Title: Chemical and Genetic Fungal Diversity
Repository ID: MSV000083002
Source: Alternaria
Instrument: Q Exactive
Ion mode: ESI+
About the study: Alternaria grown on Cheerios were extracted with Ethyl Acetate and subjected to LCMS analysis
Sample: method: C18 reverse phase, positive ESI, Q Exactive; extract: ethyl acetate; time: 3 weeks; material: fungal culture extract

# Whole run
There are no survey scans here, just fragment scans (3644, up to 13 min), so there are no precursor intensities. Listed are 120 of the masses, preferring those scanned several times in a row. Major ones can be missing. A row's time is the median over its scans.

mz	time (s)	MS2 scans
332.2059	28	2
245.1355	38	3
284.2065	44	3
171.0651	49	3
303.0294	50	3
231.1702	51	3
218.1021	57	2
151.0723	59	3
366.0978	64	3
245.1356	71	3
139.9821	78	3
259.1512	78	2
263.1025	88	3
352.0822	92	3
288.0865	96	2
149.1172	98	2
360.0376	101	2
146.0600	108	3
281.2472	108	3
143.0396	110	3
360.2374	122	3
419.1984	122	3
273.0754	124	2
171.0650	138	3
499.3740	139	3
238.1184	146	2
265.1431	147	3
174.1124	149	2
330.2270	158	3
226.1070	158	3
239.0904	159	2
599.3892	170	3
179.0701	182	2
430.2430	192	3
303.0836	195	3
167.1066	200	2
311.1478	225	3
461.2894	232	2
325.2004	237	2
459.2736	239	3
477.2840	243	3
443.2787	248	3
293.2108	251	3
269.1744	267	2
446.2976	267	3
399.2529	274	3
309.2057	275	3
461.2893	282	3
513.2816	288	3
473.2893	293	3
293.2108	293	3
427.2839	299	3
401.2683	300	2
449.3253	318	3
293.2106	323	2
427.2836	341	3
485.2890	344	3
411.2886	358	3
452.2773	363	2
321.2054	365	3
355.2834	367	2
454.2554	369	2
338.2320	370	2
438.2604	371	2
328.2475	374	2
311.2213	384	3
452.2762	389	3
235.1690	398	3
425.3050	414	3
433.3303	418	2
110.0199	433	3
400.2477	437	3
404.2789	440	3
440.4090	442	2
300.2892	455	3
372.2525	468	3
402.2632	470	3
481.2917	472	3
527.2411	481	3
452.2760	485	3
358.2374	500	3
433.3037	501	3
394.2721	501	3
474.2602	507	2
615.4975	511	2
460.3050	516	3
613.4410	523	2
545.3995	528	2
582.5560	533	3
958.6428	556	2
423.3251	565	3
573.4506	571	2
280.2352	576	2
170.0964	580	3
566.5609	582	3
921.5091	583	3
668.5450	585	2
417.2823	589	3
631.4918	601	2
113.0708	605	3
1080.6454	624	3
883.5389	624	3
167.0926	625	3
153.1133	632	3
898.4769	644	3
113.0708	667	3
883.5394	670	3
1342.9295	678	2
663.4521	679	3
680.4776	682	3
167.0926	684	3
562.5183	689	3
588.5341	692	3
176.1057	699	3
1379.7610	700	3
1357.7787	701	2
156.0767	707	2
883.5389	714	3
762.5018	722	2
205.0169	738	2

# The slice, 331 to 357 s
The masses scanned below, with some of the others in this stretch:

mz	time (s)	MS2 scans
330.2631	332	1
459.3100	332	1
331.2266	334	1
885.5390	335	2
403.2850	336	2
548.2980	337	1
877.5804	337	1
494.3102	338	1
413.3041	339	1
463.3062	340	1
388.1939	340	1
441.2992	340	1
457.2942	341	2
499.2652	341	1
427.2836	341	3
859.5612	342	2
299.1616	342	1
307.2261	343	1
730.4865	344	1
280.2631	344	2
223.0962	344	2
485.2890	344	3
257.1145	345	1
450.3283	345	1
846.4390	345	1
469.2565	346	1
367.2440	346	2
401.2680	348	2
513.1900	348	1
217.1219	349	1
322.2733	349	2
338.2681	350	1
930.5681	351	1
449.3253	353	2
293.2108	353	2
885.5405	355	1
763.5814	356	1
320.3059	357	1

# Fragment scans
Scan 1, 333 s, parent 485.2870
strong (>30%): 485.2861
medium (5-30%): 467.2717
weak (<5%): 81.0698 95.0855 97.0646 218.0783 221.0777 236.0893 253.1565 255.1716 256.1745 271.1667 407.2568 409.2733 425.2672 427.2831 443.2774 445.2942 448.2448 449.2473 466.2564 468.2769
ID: Precursor loses C2H2O to 443.2774, C2H4O2 to 425.2672. Ion C27H42NaO6+, likely [M+Na]+ of C27H42O6; structure open. This scan alone may not settle the call. (p = 0.87)

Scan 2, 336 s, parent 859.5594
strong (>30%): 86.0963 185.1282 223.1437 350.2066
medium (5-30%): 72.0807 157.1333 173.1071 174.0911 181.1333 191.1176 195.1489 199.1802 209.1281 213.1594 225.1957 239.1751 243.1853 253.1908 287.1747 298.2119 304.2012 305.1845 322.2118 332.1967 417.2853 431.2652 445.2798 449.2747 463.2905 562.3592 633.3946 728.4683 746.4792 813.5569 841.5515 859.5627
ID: Low-mass fragments fit 173.1071 C11H13N2+, 157.1333 C8H17N2O+, 86.0963 C5H12N+, 72.0807 C4H10N+.

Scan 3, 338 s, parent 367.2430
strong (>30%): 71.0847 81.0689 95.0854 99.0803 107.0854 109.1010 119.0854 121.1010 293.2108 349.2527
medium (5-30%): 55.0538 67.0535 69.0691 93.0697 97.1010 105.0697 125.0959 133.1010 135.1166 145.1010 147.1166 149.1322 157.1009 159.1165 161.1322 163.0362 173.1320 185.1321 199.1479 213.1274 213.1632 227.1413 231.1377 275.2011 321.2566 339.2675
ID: Low-mass fragments fit 119.0854 C9H11+, 109.1010 C8H13+, 107.0854 C8H11+, 99.0803 C6H11O+, 95.0854 C7H11+.

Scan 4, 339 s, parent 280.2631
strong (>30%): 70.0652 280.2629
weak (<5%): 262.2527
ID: Composition C18H34NO+; not identified further. (p = 0.99)

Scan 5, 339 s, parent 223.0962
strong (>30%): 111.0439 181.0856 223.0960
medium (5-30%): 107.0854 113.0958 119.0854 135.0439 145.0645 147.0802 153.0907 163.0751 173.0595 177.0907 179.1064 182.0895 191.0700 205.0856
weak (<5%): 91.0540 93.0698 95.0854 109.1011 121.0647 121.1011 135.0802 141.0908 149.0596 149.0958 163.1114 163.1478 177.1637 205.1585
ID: Composition C12H15O4+; not identified further. (p = 1.00)

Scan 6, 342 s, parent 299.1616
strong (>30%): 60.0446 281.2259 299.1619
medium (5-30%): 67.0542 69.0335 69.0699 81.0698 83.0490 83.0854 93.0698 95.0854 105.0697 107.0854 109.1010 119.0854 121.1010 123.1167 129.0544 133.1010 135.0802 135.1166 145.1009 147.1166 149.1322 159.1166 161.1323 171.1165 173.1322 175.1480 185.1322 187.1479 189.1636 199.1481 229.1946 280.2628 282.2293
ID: Composition C17H24NaO3+; not identified further. Another ion of the same compound would help confirm this. (p = 0.97)

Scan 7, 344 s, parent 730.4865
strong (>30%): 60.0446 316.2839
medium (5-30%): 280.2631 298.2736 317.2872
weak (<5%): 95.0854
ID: Low-mass fragments fit 60.0446 C2H6NO+. Ranked ion formulas (unconfirmed): C42H68NO9+ 0.33.

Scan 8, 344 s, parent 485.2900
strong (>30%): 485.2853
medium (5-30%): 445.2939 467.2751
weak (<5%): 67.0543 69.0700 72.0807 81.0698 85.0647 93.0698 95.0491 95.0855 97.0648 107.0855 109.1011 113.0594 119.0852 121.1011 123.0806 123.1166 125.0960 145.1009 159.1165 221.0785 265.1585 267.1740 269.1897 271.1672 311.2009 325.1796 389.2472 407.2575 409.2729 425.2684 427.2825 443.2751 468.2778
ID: Precursor loses C2H4O2 to 425.2684. Low-mass fragments fit 107.0855 C8H11+, 97.0648 C6H9O+, 95.0855 C7H11+, 81.0698 C6H9+, 72.0807 C4H10N+.

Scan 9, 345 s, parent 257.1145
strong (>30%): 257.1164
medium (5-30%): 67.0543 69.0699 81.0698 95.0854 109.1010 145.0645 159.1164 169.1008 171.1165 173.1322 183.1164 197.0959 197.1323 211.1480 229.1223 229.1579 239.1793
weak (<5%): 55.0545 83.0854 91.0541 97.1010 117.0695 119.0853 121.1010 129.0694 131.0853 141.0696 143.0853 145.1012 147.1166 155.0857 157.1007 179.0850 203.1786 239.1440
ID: Low-mass fragments fit 173.1322 C13H17+, 171.1165 C13H15+, 159.1164 C12H15+, 95.0854 C7H11+, 81.0698 C6H9+.

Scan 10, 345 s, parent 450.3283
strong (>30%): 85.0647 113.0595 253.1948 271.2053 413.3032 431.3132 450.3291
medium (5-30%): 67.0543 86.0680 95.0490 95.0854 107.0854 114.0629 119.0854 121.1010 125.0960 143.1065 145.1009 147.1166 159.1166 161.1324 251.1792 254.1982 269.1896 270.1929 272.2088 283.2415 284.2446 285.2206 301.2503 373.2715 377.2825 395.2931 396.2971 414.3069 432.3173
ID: Tentative composition C27H45O5+. What was isolated is the M+1 isotope of that ion. (p = 0.66)

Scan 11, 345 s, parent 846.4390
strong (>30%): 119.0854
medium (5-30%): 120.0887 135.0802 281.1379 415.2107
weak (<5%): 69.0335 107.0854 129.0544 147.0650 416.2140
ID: [2M+NH4]+ of C24H30O6; a weak lead is Dimethyldibenzylidene sorbitol, Cc1ccc(C2OC3COC(c4ccc(C)c(C)c4)OC3C(C(O)CO)O2)cc1C or something close to it. Another ion of the same compound would help confirm this. (p = 0.64)

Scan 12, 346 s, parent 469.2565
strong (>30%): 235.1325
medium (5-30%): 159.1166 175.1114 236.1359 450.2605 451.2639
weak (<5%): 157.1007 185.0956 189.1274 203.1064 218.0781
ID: Tentative composition C28H37O6+. (p = 0.56)

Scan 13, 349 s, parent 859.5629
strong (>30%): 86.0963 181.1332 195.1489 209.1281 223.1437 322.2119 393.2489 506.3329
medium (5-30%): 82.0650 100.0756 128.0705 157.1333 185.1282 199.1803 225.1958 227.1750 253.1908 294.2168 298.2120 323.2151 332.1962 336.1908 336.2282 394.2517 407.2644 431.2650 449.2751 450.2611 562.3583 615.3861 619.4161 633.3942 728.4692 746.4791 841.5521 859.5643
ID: Precursor loses H2O to 841.5521. Low-mass fragments fit 157.1333 C8H17N2O+, 128.0705 C6H10NO2+, 100.0756 C5H10NO+, 86.0963 C5H12N+, 82.0650 C5H8N+.

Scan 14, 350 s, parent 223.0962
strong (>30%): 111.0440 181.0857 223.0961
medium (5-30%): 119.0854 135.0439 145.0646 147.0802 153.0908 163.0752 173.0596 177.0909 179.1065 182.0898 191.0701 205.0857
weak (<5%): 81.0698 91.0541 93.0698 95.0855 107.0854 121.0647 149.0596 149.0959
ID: Peaks explained: 205.0857 C12H13O3+, 181.0857 C10H13O3+, 111.0440 C6H7O2+. Composition C12H15O4+; not identified further. (p = 1.00)

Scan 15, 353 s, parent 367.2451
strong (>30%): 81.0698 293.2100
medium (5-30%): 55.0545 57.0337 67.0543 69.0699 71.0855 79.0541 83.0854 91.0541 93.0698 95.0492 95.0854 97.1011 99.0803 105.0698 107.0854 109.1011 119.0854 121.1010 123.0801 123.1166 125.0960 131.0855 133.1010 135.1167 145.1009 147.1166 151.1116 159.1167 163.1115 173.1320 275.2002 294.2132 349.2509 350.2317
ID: Tentative composition C21H35O5+. (p = 0.74)

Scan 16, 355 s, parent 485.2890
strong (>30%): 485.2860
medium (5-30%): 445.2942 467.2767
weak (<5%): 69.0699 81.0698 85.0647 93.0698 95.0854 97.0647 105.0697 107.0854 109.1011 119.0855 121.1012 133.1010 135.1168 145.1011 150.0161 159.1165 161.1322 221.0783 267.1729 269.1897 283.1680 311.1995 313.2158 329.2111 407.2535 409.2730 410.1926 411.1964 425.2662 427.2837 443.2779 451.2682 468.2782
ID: Precursor loses C2H2O to 443.2779. Low-mass fragments fit 161.1322 C12H17+, 97.0647 C6H9O+, 95.0854 C7H11+, 81.0698 C6H9+, 69.0699 C5H9+.

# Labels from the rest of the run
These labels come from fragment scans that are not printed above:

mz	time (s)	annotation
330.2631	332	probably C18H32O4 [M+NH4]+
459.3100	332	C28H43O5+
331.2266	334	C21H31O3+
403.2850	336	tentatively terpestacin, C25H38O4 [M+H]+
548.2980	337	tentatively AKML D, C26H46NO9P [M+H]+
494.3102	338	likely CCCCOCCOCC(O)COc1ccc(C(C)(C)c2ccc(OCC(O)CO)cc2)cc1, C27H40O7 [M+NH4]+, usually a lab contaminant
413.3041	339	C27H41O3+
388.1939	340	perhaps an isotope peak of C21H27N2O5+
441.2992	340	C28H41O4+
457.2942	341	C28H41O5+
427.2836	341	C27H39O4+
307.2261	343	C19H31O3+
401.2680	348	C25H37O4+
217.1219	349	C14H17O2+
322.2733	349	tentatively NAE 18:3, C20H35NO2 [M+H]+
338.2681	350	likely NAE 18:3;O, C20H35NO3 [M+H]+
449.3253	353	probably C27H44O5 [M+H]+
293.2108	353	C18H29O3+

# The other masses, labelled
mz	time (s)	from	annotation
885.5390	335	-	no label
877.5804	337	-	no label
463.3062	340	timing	probably [M+H]+ of the molecule that gives 485.2890 (C27H42O6)
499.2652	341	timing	probably [M+Na]+ of the molecule that gives 494.3102 (C27H40O7), usually a lab contaminant
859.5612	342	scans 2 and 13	no label
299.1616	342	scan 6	probably C17H24NaO3+
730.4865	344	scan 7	no label
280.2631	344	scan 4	C18H34NO+
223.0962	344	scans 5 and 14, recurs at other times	C12H15O4+ (perhaps background, or a peak's tail)
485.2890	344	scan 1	probably C27H42O6 [M+Na]+
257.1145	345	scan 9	no label
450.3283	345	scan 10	perhaps an isotope peak of C27H45O5+
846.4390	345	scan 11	tentatively Dimethyldibenzylidene sorbitol or an isomer, C24H30O6 [2M+NH4]+
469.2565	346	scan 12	tentatively C28H37O6+
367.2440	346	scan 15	tentatively C21H35O5+
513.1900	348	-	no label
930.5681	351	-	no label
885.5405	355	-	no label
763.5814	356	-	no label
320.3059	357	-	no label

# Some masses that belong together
- At 338 s, 2 masses probably come from one molecule, likely CCCCOCCOCC(O)COc1ccc(C(C)(C)c2ccc(OCC(O)CO)cc2)cc1 (C27H40O7), usually a lab contaminant: 494.3102 [M+NH4]+ and 499.2652 [M+Na]+.
- At 344 s, 2 masses probably come from one molecule, C27H42O6: 485.2890 [M+Na]+ and 463.3062 [M+H]+.